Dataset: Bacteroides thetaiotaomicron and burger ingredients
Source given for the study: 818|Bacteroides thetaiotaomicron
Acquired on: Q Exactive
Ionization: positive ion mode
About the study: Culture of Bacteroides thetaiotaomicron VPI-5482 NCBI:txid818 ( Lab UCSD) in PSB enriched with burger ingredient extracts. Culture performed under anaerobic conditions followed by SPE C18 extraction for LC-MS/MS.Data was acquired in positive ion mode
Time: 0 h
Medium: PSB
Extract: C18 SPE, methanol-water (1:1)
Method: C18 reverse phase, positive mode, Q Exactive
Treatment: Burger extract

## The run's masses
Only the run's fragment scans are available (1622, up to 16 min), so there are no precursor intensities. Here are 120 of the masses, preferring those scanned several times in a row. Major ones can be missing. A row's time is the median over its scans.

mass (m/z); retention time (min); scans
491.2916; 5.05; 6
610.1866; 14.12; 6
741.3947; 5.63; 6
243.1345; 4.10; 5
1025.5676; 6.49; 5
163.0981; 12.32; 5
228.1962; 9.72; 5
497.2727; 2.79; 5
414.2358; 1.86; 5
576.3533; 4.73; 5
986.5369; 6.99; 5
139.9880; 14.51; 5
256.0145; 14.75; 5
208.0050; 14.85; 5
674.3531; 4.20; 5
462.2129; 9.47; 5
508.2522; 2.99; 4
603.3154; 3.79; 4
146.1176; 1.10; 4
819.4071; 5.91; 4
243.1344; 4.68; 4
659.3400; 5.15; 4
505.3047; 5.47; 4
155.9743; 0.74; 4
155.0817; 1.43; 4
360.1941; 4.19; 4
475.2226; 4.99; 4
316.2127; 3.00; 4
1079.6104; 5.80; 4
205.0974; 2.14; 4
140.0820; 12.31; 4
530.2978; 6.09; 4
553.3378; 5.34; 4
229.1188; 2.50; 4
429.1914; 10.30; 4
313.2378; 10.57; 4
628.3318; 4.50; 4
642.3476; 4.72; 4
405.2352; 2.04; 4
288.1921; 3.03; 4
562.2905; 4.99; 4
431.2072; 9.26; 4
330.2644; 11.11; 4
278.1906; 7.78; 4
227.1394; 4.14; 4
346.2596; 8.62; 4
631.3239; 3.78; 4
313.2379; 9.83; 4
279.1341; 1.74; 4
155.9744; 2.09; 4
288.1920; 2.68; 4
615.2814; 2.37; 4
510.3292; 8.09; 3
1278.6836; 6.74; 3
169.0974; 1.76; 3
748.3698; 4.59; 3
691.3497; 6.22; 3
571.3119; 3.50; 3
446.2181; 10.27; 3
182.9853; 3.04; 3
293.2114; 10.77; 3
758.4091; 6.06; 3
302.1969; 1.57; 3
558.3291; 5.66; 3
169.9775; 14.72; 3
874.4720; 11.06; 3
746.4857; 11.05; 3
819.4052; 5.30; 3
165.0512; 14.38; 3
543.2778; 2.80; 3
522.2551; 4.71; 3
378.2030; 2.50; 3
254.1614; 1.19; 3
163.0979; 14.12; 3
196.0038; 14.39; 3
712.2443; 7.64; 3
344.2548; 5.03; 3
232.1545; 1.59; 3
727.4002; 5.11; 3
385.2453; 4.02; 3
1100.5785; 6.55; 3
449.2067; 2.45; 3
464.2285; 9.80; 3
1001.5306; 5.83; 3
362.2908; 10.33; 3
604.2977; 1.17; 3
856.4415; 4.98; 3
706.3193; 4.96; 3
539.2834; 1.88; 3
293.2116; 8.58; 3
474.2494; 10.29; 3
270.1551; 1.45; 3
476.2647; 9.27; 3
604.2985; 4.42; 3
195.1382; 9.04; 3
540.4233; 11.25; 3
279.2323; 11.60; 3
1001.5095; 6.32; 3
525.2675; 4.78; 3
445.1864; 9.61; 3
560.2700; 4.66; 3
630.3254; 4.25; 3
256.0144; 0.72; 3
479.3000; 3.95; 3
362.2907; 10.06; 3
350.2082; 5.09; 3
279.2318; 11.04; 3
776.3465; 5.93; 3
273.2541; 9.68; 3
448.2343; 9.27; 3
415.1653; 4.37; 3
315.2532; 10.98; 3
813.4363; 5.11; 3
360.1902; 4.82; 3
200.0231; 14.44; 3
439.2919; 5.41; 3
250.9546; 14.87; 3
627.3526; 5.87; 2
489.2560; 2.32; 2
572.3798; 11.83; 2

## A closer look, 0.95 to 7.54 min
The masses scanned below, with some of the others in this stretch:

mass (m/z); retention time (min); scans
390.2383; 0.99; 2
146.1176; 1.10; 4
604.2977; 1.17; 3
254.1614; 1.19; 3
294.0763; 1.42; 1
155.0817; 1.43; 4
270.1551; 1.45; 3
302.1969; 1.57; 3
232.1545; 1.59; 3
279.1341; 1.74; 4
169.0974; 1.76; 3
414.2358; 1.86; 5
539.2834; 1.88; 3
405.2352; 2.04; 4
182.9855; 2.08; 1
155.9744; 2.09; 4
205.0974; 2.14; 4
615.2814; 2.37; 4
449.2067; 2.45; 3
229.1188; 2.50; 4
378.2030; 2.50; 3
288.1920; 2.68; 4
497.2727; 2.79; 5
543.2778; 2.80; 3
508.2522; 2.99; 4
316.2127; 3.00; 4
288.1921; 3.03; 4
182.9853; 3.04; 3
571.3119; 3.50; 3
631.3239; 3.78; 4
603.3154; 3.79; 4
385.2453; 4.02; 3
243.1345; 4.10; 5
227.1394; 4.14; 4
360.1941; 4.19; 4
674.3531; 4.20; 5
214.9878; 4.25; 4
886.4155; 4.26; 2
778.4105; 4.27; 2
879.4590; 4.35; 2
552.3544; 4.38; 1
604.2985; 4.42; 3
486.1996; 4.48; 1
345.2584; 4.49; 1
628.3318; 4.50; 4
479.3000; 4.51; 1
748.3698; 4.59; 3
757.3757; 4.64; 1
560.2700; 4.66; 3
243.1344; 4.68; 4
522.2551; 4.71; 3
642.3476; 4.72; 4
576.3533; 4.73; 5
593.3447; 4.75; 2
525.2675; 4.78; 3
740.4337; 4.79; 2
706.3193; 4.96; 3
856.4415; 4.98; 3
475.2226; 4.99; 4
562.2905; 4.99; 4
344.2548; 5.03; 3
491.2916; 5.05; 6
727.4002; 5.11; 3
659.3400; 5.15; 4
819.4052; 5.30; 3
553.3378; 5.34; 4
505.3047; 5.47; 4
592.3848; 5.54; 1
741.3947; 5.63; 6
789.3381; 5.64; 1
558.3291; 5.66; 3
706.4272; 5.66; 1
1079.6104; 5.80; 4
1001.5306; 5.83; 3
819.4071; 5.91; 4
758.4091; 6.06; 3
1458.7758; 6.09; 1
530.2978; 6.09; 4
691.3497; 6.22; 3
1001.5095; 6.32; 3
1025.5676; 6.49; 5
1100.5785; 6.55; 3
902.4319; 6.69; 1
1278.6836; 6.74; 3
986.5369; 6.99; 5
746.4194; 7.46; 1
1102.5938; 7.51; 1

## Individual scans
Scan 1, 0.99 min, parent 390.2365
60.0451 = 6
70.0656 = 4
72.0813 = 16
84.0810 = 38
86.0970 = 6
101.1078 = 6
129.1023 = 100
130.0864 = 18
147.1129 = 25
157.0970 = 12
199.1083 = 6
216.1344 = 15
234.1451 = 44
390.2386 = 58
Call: Low-mass fragments fit 157.0970 C7H13N2O2+, 147.1129 C6H15N2O2+, 130.0864 C6H12NO2+, 129.1023 C6H13N2O+, 101.1078 C5H13N2+, 86.0970 C5H12N+, 84.0810 C5H10N+, 72.0813 C4H10N+. Commonly read as 84.0810 (lysine or pipecolate immonium), though other structures fit. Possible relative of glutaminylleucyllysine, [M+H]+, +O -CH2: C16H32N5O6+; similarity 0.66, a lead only.

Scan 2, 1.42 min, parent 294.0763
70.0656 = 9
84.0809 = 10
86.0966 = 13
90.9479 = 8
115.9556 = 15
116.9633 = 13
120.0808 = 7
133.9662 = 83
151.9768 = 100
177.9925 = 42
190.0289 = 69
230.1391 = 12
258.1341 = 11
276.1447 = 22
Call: Reads as iron adduct ion (FeC10H22O6+). (p = 0.78)

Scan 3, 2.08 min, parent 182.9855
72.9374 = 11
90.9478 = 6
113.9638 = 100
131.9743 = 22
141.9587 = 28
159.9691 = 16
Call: Reads as inorganic or metal-containing ion. (p = 0.80)

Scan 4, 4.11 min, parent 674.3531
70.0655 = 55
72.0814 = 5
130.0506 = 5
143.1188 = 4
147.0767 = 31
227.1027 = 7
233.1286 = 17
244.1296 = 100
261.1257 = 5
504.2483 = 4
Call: Tentatively CC(N)C(=O)NC(C(=O)N1CCCC1C(=O)NC(Cc1ccc(O)cc1)C(=O)N1CCCC1C(=O)NC(CCC(N)=O)C(=O)O)C(C)C or a related isomer (C32H47N7O9, [M+H]+). (p = 0.52). Class: Carboxylic acids and derivatives.
Ranked candidates for C32H47N7O9 [M+H]+: CC(N)C(=O)NC(C(=O)N1CCCC1C(=O)NC(Cc1ccc(O)cc1)C(=O)N1CCCC1C(=O)NC(CCC(N)=O)C(=O)O)C(C)C, p=0.37; not listed, p=0.63
Fragment ions: 70.0655 = C4H8N+; 72.0814 = C4H10N+; 130.0506 = C5H8NO3+; 147.0767 = C5H11N2O3+; 227.1027 = C10H15N2O4+; 233.1286 = C13H17N2O2+; 244.1296 = C10H18N3O4+; 504.2483 = C29H34N3O5+

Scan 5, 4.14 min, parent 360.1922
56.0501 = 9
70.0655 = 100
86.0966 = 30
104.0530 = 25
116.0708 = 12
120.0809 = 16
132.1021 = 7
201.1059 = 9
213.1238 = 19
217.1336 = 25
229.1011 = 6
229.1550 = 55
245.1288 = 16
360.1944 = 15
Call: Tentatively Phe-Pro-Pro, NC(Cc1ccccc1)C(=O)N1CCCC1C(=O)N1CCCC1C(=O)O or a related isomer (C19H25N3O4, [M+H]+). (p = 0.65). Class: Polypeptides. This scan alone may not settle the call.
Fragment ions: 56.0501 = C3H6N+; 70.0655 = C4H8N+; 86.0966 = C5H12N+; 116.0708 = C5H10NO2+; 120.0809 = C8H10N+; 132.1021 = C6H14NO2+; 213.1238 = C10H17N2O3+; 217.1336 = C13H17N2O+; 229.1011 = C18H13+; 229.1550 = C11H21N2O3+; 245.1288 = C14H17N2O2+; 360.1944 = C19H26N3O4+ precursor

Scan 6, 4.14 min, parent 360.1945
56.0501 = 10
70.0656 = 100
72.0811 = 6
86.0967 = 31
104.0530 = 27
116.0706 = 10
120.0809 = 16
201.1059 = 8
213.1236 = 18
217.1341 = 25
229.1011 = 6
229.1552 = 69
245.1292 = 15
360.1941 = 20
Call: Likely formula C16H29N3O4S ([M+H]+, ion C16H30N3O4S+). (p = 0.87).
Ranked candidates for C16H29N3O4S [M+H]+: Met-Pro-Leu, CSCCC(N)C(=O)N1CCCC1C(=O)NC(CC(C)C)C(=O)O, p=0.20; Met-Pro-Ile, CCC(C)C(NC(=O)C1CCCN1C(=O)C(N)CCSC)C(=O)O, p=0.17; not listed, p=0.63
Fragment ions: 56.0501 = C3H6N+; 70.0656 = C4H8N+; 72.0811 = C4H10N+; 86.0967 = C5H12N+; 104.0530 = C4H10NS+; 116.0706 = C5H10NO2+; 120.0809 = C8H10N+; 201.1059 = C9H17N2OS+; 213.1236 = C10H17N2O3+; 217.1341 = C13H17N2O+; 229.1011 = C10H17N2O2S+; 229.1552 = C11H21N2O3+; 245.1292 = C14H17N2O2+; 360.1941 = C16H30N3O4S+ precursor

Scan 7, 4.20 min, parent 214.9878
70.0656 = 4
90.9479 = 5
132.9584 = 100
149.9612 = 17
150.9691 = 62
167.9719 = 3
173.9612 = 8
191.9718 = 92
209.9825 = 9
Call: Reads as inorganic or metal-containing ion. (p = 0.80)

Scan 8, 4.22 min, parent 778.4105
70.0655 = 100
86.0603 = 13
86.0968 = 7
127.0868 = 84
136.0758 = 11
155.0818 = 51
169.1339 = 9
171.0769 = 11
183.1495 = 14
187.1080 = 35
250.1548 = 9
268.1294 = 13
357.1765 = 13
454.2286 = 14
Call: Likely formula C35H55N9O11 ([M+H]+, ion C35H56N9O11+). (p = 0.86). Class: Polypeptides.
Ranked candidates for C35H55N9O11 [M+H]+: CC(C)CC(NC(=O)C1CCCN1C(=O)CN)C(=O)NCC(=O)N1CCCC1C(=O)N1CC(O)CC1C(=O)NCC(=O)N1CCCC1C(=O)NC(C)C(=O)O (in silico), p=0.11; not listed, p=0.89
Fragment ions: 70.0655 = C4H8N+; 86.0603 = C4H8NO+; 86.0968 = C5H12N+; 127.0868 = C6H11N2O+; 136.0758 = C8H10NO+; 155.0818 = C7H11N2O2+; 169.1339 = C9H17N2O+; 171.0769 = C7H11N2O3+; 183.1495 = C10H19N2O+; 187.1080 = C8H15N2O3+; 250.1548 = C13H20N3O2+; 268.1294 = C12H18N3O4+

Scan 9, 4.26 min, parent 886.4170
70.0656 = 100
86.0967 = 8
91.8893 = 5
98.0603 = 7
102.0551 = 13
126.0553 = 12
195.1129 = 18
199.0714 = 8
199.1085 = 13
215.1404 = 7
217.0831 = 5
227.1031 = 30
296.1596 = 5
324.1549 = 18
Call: Low-mass fragments fit 126.0553 C6H8NO2+, 102.0551 C4H8NO2+, 98.0603 C5H8NO+, 86.0967 C5H12N+, 70.0656 C4H8N+. Commonly read as 70.0656 (proline immonium), though other structures fit.

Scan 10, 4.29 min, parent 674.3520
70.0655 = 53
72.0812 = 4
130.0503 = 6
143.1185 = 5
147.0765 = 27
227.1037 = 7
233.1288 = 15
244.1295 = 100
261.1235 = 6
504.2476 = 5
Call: Tentatively CC(N)C(=O)NC(C(=O)N1CCCC1C(=O)NC(Cc1ccc(O)cc1)C(=O)N1CCCC1C(=O)NC(CCC(N)=O)C(=O)O)C(C)C or a related isomer (C32H47N7O9, [M+H]+). (p = 0.52). Class: Carboxylic acids and derivatives.
Ranked candidates for C32H47N7O9 [M+H]+: CC(N)C(=O)NC(C(=O)N1CCCC1C(=O)NC(Cc1ccc(O)cc1)C(=O)N1CCCC1C(=O)NC(CCC(N)=O)C(=O)O)C(C)C, p=0.37; not listed, p=0.63
Fragment ions: 70.0655 = C4H8N+; 72.0812 = C4H10N+; 130.0503 = C5H8NO3+; 143.1185 = C7H15N2O+; 147.0765 = C5H11N2O3+; 233.1288 = C13H17N2O2+; 244.1295 = C10H18N3O4+; 261.1235 = C14H17N2O3+

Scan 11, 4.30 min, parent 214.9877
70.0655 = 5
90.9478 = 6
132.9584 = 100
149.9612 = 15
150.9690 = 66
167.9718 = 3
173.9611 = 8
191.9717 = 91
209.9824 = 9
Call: Reads as inorganic or metal-containing ion. (p = 0.80)

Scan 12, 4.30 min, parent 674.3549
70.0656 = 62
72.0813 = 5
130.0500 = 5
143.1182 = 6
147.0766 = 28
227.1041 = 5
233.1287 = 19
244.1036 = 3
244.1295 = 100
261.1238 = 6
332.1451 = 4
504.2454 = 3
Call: Tentatively CC(N)C(=O)NC(C(=O)N1CCCC1C(=O)NC(Cc1ccc(O)cc1)C(=O)N1CCCC1C(=O)NC(CCC(N)=O)C(=O)O)C(C)C or a related isomer (C32H47N7O9, [M+H]+). (p = 0.52). Class: Carboxylic acids and derivatives.
Ranked candidates for C32H47N7O9 [M+H]+: CC(N)C(=O)NC(C(=O)N1CCCC1C(=O)NC(Cc1ccc(O)cc1)C(=O)N1CCCC1C(=O)NC(CCC(N)=O)C(=O)O)C(C)C, p=0.37; not listed, p=0.63
Fragment ions: 70.0656 = C4H8N+; 72.0813 = C4H10N+; 130.0500 = C5H8NO3+; 143.1182 = C7H15N2O+; 147.0766 = C5H11N2O3+; 227.1041 = C11H11N6+; 233.1287 = C13H17N2O2+; 244.1295 = C10H18N3O4+; 261.1238 = C14H17N2O3+

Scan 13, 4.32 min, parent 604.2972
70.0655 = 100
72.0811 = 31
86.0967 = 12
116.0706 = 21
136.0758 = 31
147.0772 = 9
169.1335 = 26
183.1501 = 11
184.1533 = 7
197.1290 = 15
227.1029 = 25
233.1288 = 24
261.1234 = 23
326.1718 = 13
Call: Tentatively beta-casochemotide-1, CC(C)C(NC(=O)C1CCCN1C(=O)C(N)Cc1ccc(O)cc1)C(=O)NC(CCC(=O)O)C(=O)N1CCCC1C(=O)O or a related isomer (C29H41N5O9, [M+H]+). (p = 0.53). Class: Polypeptides.
Ranked candidates for C29H41N5O9 [M+H]+: beta-casochemotide-1, CC(C)C(NC(=O)C1CCCN1C(=O)C(N)Cc1ccc(O)cc1)C(=O)NC(CCC(=O)O)C(=O)N1CCCC1C(=O)O, p=0.49; not listed, p=0.51
Fragment ions: 70.0655 = C4H8N+; 72.0811 = C4H10N+; 86.0967 = C5H12N+; 116.0706 = C5H10NO2+; 136.0758 = C8H10NO+; 147.0772 = C5H11N2O3+; 169.1335 = C9H17N2O+; 183.1501 = C10H19N2O+; 197.1290 = C10H17N2O2+; 227.1029 = C10H15N2O4+; 233.1288 = C13H17N2O2+; 261.1234 = C14H17N2O3+; 326.1718 = C15H24N3O5+

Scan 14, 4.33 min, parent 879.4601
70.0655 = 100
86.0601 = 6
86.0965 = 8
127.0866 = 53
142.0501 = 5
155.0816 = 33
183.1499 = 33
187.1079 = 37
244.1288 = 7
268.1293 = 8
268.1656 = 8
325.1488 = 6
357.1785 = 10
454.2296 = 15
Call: Ion formula probably C39H63N10O13+. (p = 0.66).
Fragment ions: 70.0655 = C4H8N+; 86.0601 = C4H8NO+; 86.0965 = C5H12N+; 127.0866 = C6H11N2O+; 142.0501 = C6H8NO3+; 155.0816 = C7H11N2O2+; 183.1499 = C10H19N2O+; 187.1079 = C8H15N2O3+; 244.1288 = C10H18N3O4+; 268.1293 = C12H18N3O4+; 268.1656 = C13H22N3O3+

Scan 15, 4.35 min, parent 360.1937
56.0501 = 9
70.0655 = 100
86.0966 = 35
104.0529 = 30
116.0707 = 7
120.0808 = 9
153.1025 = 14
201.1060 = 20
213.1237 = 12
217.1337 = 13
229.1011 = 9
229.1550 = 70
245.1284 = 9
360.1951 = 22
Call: Likely formula C16H29N3O4S ([M+H]+, ion C16H30N3O4S+). (p = 0.88).
Ranked candidates for C16H29N3O4S [M+H]+: Met-Pro-Leu, CSCCC(N)C(=O)N1CCCC1C(=O)NC(CC(C)C)C(=O)O, p=0.20; Met-Pro-Ile, CCC(C)C(NC(=O)C1CCCN1C(=O)C(N)CCSC)C(=O)O, p=0.17; not listed, p=0.63
Fragment ions: 56.0501 = C3H6N+; 70.0655 = C4H8N+; 86.0966 = C5H12N+; 104.0529 = C4H10NS+; 116.0707 = C5H10NO2+; 120.0808 = C8H10N+; 153.1025 = C8H13N2O+; 201.1060 = C9H17N2OS+; 213.1237 = C10H17N2O3+; 217.1337 = C13H17N2O+; 229.1011 = C10H17N2O2S+; 229.1550 = C11H21N2O3+; 245.1284 = C14H17N2O2+; 360.1951 = C16H30N3O4S+ precursor

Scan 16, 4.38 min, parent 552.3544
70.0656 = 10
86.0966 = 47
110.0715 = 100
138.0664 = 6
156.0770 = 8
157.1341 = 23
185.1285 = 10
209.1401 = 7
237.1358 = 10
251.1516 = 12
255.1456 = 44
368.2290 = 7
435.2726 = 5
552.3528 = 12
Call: Low-mass fragments fit 157.1341 C8H17N2O+, 156.0770 C6H10N3O2+, 138.0664 C6H8N3O+, 110.0715 C5H8N3+, 86.0966 C5H12N+, 70.0656 C4H8N+. Commonly read as 110.0715 (histidine immonium), 86.0966 (leucine or isoleucine immonium), though other structures fit.

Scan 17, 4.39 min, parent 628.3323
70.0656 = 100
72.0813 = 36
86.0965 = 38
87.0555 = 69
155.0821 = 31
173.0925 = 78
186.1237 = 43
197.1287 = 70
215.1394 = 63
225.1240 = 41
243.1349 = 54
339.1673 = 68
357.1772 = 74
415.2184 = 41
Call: Ion formula probably C27H46N7O10+. This scan alone may not settle the call. (p = 0.60).
Fragment ions: 70.0656 = C4H8N+; 72.0813 = C4H10N+; 86.0965 = C5H12N+; 87.0555 = C3H7N2O+; 155.0821 = C7H11N2O2+; 173.0925 = C7H13N2O3+; 186.1237 = C8H16N3O2+; 197.1287 = C10H17N2O2+; 215.1394 = C10H19N2O3+; 225.1240 = C11H17N2O3+; 339.1673 = C15H23N4O5+; 415.2184 = C18H31N4O7+

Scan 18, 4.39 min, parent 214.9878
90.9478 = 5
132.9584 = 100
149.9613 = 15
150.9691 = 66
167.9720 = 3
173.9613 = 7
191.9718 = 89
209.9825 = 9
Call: Reads as inorganic or metal-containing ion. (p = 0.80)

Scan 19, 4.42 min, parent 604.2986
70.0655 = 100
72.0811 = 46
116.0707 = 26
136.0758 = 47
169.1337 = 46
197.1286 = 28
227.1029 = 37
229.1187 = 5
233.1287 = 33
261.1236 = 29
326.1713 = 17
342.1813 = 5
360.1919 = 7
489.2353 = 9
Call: Tentatively beta-casochemotide-1, CC(C)C(NC(=O)C1CCCN1C(=O)C(N)Cc1ccc(O)cc1)C(=O)NC(CCC(=O)O)C(=O)N1CCCC1C(=O)O or a related isomer (C29H41N5O9, [M+H]+). (p = 0.53).
Ranked candidates for C29H41N5O9 [M+H]+: beta-casochemotide-1, CC(C)C(NC(=O)C1CCCN1C(=O)C(N)Cc1ccc(O)cc1)C(=O)NC(CCC(=O)O)C(=O)N1CCCC1C(=O)O, p=0.50; not listed, p=0.50
Fragment ions: 70.0655 = C4H8N+; 72.0811 = C4H10N+; 116.0707 = C5H10NO2+; 136.0758 = C8H10NO+; 169.1337 = C9H17N2O+; 197.1286 = C10H17N2O2+; 227.1029 = C10H15N2O4+; 229.1187 = C10H17N2O4+; 233.1287 = C13H17N2O2+; 261.1236 = C14H17N2O3+; 326.1713 = C15H24N3O5+; 342.1813 = C19H24N3O3+; 360.1919 = C19H26N3O4+; 489.2353 = C24H33N4O7+

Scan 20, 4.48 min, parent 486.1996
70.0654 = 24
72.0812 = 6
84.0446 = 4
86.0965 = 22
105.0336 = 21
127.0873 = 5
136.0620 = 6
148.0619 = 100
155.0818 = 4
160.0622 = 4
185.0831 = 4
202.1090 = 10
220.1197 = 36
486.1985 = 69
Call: Ion formula probably C23H28N5O7+. (p = 0.90).
Fragment ions: 70.0654 = C4H8N+; 72.0812 = C4H10N+; 84.0446 = C4H6NO+; 86.0965 = C5H12N+; 105.0336 = C7H5O+; 127.0873 = C6H11N2O+; 136.0620 = C5H6N5+; 148.0619 = C6H6N5+; 155.0818 = C7H11N2O2+; 160.0622 = C7H6N5+; 185.0831 = C10H9N4+; 202.1090 = C10H12N5+; 220.1197 = C10H14N5O+; 486.1985 = C23H28N5O7+ precursor

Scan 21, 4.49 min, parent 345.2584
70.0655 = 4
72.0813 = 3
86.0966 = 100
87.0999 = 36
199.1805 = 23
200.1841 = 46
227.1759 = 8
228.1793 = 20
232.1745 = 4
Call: Ion formula probably C17H34N3O4+. The selected precursor is its M+1 isotope peak. (p = 0.52)

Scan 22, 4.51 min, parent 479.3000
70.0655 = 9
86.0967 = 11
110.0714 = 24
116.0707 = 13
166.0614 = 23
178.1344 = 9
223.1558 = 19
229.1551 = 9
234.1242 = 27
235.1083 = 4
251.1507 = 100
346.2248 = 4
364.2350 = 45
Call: Likely formula C23H38N6O5 ([M+H]+, ion C23H39N6O5+). (p = 0.85). Class: Polypeptides.
Ranked candidates for C23H38N6O5 [M+H]+: CC(C)CC(NC(=O)C1CCCN1C(=O)C(CC(C)C)NC(=O)C(N)Cc1cnc[nH]1)C(=O)O (in silico), p=0.11; not listed, p=0.89
Fragment ions: 70.0655 = C4H8N+; 86.0967 = C5H12N+; 110.0714 = C5H8N3+; 116.0707 = C5H10NO2+; 166.0614 = C7H8N3O2+; 178.1344 = C10H16N3+; 223.1558 = C11H19N4O+; 229.1551 = C11H21N2O3+; 234.1242 = C12H16N3O2+; 251.1507 = C12H19N4O2+; 346.2248 = C18H28N5O2+; 364.2350 = C18H30N5O3+

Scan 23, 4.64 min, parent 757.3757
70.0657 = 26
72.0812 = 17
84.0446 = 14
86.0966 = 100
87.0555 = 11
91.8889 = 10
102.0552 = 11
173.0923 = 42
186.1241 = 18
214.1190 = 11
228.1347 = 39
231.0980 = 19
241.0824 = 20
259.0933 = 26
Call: Low-mass fragments fit 173.0923 C7H13N2O3+, 102.0552 C4H8NO2+, 87.0555 C3H7N2O+, 86.0966 C5H12N+, 84.0446 C4H6NO+, 72.0812 C4H10N+, 70.0657 C4H8N+. Commonly read as 86.0966 (leucine or isoleucine immonium), 70.0657 (proline immonium), though other structures fit.

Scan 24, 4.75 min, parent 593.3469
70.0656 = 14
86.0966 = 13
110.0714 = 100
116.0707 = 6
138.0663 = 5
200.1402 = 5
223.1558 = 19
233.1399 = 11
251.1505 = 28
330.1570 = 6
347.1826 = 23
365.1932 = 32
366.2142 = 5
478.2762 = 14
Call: Low-mass fragments fit 138.0663 C6H8N3O+, 116.0707 C5H10NO2+, 110.0714 C5H8N3+, 86.0966 C5H12N+, 70.0656 C4H8N+. Commonly read as 110.0714 (histidine immonium), though other structures fit.

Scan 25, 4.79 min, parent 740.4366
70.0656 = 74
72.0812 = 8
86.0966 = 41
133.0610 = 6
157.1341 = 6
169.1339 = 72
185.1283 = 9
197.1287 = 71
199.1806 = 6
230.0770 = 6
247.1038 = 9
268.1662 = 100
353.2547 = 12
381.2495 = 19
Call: Low-mass fragments fit 169.1339 C9H17N2O+, 157.1341 C8H17N2O+, 86.0966 C5H12N+, 72.0812 C4H10N+, 70.0656 C4H8N+. Commonly read as 86.0966 (leucine or isoleucine immonium), 70.0656 (proline immonium), though other structures fit.

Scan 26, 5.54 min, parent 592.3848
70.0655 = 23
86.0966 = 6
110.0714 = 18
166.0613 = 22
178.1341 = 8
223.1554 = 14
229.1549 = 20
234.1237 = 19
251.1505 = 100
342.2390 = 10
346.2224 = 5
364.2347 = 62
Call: Tentatively CCC(C)C(NC(=O)C1CCCN1C(=O)C(Cc1cnc[nH]1)NC(=O)C(CC(C)C)NC(=O)C(N)CC(C)C)C(=O)O or a related isomer (C29H49N7O6, [M+H]+). (p = 0.52).
Fragment ions: 70.0655 = C4H8N+; 86.0966 = C5H12N+; 110.0714 = C5H8N3+; 166.0613 = C7H8N3O2+; 178.1341 = C10H16N3+; 223.1554 = C11H19N4O+; 229.1549 = C11H21N2O3+; 234.1237 = C12H16N3O2+; 251.1505 = C12H19N4O2+; 342.2390 = C17H32N3O4+; 346.2224 = C17H32NO6+; 364.2347 = C18H30N5O3+

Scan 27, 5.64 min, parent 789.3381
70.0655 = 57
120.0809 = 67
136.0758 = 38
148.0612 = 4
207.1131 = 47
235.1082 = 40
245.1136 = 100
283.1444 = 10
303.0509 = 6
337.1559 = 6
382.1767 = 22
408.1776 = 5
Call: Low-mass fragments fit 136.0758 C8H10NO+, 120.0809 C8H10N+, 70.0655 C4H8N+. Commonly read as 136.0758 (tyrosine immonium), 120.0809 (phenylalanine immonium), 70.0655 (proline immonium), though other structures fit.

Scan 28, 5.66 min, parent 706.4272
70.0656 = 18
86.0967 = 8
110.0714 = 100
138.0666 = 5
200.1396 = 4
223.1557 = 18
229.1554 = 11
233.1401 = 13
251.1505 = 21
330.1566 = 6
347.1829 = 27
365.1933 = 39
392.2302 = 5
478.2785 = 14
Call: Low-mass fragments fit 138.0666 C6H8N3O+, 110.0714 C5H8N3+, 86.0967 C5H12N+, 70.0656 C4H8N+. Commonly read as 110.0714 (histidine immonium), 70.0656 (proline immonium), though other structures fit.

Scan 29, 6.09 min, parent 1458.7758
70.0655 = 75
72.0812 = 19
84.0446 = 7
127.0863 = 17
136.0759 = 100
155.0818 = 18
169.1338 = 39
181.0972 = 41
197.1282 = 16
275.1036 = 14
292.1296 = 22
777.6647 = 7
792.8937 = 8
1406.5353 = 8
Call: Low-mass fragments fit 169.1338 C9H17N2O+, 155.0818 C7H11N2O2+, 136.0759 C8H10NO+, 84.0446 C4H6NO+, 72.0812 C4H10N+, 70.0655 C4H8N+. Commonly read as 136.0759 (tyrosine immonium), 70.0655 (proline immonium), though other structures fit.

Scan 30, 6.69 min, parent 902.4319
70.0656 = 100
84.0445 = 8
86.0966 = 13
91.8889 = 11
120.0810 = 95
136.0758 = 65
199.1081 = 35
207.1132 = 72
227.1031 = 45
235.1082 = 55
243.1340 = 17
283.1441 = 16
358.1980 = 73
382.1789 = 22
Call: Tentatively CC(C)CC(NC(=O)C(CCC(=O)O)NC(=O)C1CCCN1C(=O)C(Cc1ccc(O)cc1)NC(=O)C(Cc1ccccc1)NC(=O)C(Cc1ccc(O)cc1)NC(=O)C(C)N)C(=O)O or a related isomer (C46H59N7O12, [M+H]+). (p = 0.52). Class: Polypeptides.
Ranked candidates for C46H59N7O12 [M+H]+: CC(C)CC(NC(=O)C(CCC(=O)O)NC(=O)C1CCCN1C(=O)C(Cc1ccc(O)cc1)NC(=O)C(Cc1ccccc1)NC(=O)C(Cc1ccc(O)cc1)NC(=O)C(C)N)C(=O)O, p=0.28; not listed, p=0.72
Fragment ions: 70.0656 = C4H8N+; 84.0445 = C4H6NO+; 86.0966 = C5H12N+; 120.0810 = C8H10N+; 136.0758 = C8H10NO+; 199.1081 = C9H15N2O3+; 207.1132 = C11H15N2O2+; 227.1031 = C10H15N2O4+; 235.1082 = C12H15N2O3+; 243.1340 = C11H19N2O4+; 283.1441 = C17H19N2O2+; 382.1789 = C22H20N7+

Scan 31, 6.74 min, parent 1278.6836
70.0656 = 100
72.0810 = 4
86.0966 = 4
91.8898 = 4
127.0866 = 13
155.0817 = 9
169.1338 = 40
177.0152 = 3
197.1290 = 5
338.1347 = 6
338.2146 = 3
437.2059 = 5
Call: Low-mass fragments fit 169.1338 C9H17N2O+, 155.0817 C7H11N2O2+, 127.0866 C6H11N2O+, 70.0656 C4H8N+. Commonly read as 70.0656 (proline immonium), though other structures fit.

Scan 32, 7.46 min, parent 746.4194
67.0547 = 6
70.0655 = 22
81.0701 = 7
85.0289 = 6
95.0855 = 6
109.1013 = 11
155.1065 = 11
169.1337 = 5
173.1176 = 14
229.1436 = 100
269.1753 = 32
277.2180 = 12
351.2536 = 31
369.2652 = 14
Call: Low-mass fragments fit 173.1176 C9H17O3+, 169.1337 C9H17N2O+, 155.1065 C9H15O2+, 109.1013 C8H13+, 95.0855 C7H11+, 85.0289 C4H5O2+, 81.0701 C6H9+, 70.0655 C4H8N+, 67.0547 C5H7+. Commonly read as 70.0655 (proline immonium), though other structures fit.

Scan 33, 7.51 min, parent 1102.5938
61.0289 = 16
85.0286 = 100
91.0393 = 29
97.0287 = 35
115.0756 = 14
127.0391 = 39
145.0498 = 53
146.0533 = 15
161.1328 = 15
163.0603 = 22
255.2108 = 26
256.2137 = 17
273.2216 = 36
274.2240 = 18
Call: Tentatively CC(CCC1(O)OC2CC3C4CCC5CC(OC6OC(CO)C(O)C(O)C6OC6OC(CO)C(OC7OC(CO)C(O)C(O)C7O)C(O)C6O)CCC5(C)C4CCC3(C)C2C1C)COC1OC(CO)C(O)C(O)C1O or a related isomer (C51H86O24, [M+NH4]+). The selected precursor is its M+2 isotope peak. (p = 0.51)

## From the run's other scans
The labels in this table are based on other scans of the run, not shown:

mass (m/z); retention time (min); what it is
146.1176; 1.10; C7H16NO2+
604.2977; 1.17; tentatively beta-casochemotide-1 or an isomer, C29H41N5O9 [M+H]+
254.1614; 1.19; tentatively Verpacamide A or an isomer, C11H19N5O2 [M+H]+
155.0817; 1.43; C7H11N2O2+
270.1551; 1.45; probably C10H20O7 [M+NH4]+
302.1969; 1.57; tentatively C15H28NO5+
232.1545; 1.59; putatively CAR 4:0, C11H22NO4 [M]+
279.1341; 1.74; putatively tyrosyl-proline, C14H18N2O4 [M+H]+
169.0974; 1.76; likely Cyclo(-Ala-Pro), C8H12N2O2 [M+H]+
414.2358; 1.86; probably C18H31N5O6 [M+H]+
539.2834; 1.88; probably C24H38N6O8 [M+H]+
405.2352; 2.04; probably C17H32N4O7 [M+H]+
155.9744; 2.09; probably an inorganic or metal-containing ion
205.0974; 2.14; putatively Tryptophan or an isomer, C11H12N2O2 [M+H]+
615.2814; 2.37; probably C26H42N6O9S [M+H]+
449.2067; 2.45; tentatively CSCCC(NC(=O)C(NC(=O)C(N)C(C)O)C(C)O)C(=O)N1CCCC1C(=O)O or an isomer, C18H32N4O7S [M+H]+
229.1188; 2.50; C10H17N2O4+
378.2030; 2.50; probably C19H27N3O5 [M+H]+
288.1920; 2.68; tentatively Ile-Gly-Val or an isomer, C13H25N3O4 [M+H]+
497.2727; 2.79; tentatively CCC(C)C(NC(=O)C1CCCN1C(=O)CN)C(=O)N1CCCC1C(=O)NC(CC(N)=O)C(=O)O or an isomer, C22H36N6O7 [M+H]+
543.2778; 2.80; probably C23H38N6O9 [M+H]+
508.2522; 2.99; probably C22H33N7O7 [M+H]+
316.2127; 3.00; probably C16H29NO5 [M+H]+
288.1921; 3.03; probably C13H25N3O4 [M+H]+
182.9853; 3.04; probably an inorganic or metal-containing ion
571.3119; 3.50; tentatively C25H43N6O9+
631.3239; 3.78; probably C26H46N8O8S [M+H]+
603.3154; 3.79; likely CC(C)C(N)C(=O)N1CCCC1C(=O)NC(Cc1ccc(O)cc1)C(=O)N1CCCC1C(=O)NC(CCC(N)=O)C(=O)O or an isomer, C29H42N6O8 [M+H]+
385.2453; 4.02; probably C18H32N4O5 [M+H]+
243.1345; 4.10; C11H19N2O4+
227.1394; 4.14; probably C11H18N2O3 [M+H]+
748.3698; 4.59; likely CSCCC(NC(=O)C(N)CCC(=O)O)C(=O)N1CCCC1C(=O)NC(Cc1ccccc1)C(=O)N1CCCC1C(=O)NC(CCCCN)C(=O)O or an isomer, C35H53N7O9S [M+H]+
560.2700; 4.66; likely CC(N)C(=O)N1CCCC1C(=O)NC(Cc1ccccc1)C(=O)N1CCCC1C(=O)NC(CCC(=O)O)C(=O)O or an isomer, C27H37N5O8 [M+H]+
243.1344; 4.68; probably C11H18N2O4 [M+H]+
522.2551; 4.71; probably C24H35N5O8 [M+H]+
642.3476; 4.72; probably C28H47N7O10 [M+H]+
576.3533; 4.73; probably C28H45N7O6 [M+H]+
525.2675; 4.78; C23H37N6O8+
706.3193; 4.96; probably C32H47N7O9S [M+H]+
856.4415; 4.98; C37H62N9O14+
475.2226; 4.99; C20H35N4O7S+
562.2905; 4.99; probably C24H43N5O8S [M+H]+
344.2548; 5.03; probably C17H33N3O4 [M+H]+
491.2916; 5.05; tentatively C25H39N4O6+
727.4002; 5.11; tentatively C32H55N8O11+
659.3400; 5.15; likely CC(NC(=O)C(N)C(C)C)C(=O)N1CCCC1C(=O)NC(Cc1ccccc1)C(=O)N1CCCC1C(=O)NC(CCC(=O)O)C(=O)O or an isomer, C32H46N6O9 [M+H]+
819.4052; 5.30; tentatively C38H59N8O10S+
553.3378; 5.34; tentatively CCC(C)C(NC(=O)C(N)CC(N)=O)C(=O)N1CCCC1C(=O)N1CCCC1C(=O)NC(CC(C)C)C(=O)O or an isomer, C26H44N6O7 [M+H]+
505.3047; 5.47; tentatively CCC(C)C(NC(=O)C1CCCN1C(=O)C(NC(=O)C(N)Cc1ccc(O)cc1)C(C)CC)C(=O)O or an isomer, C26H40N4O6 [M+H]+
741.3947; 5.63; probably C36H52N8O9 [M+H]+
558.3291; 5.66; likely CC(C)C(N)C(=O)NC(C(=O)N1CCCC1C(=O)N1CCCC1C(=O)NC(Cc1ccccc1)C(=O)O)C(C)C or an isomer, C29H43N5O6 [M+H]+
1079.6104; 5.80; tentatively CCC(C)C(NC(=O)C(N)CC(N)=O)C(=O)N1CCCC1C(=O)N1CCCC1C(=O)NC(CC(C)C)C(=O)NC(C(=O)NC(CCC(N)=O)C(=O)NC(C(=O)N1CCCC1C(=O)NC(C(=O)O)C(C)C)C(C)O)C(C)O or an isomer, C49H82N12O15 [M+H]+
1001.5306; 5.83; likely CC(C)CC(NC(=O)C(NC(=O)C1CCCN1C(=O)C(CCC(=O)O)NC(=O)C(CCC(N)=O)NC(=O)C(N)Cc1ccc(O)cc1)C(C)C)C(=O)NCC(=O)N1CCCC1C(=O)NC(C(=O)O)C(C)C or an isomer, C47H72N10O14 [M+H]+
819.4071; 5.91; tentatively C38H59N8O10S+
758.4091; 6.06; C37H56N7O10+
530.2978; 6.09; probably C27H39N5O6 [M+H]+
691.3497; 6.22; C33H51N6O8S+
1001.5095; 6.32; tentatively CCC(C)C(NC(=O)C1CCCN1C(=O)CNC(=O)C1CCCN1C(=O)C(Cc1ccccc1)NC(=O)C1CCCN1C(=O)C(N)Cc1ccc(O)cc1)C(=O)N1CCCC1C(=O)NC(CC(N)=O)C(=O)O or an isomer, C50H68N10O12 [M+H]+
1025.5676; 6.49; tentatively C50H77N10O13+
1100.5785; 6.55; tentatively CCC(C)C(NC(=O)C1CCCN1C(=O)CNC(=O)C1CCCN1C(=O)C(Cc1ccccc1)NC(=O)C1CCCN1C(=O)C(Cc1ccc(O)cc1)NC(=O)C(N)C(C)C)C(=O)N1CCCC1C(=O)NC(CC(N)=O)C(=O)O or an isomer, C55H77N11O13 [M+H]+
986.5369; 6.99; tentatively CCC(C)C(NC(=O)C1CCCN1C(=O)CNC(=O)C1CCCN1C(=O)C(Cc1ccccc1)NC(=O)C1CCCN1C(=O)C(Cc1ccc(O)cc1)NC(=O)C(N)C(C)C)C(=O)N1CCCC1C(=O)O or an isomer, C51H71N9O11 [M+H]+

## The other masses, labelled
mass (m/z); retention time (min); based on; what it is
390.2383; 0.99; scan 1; unknown
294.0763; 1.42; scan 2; probably an iron adduct ion
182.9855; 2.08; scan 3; probably an inorganic or metal-containing ion
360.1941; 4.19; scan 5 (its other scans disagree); tentatively Phe-Pro-Pro or an isomer, C19H25N3O4 [M+H]+
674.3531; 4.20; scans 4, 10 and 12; tentatively CC(N)C(=O)NC(C(=O)N1CCCC1C(=O)NC(Cc1ccc(O)cc1)C(=O)N1CCCC1C(=O)NC(CCC(N)=O)C(=O)O)C(C)C or an isomer, C32H47N7O9 [M+H]+
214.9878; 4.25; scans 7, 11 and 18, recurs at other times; probably an inorganic or metal-containing ion (perhaps background, or a peak's tail)
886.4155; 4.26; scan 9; unknown
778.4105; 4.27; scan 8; probably C35H55N9O11 [M+H]+
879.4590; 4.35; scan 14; tentatively C39H63N10O13+
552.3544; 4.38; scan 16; unknown
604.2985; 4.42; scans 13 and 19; tentatively beta-casochemotide-1 or an isomer, C29H41N5O9 [M+H]+
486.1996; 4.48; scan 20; tentatively C23H28N5O7+
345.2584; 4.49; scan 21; perhaps an isotope peak of C17H34N3O4+
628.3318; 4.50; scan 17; tentatively C27H46N7O10+
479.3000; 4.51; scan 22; probably C23H38N6O5 [M+H]+
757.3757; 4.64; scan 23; unknown
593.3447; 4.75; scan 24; unknown
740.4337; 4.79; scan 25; unknown
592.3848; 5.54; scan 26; tentatively CCC(C)C(NC(=O)C1CCCN1C(=O)C(Cc1cnc[nH]1)NC(=O)C(CC(C)C)NC(=O)C(N)CC(C)C)C(=O)O or an isomer, C29H49N7O6 [M+H]+
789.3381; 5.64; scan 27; unknown
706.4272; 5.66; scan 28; unknown
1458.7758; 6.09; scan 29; unknown
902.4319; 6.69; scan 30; tentatively CC(C)CC(NC(=O)C(CCC(=O)O)NC(=O)C1CCCN1C(=O)C(Cc1ccc(O)cc1)NC(=O)C(Cc1ccccc1)NC(=O)C(Cc1ccc(O)cc1)NC(=O)C(C)N)C(=O)O or an isomer, C46H59N7O12 [M+H]+
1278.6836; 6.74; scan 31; unknown
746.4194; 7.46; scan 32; unknown
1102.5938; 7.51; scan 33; perhaps an isotope peak of C51H90NO24+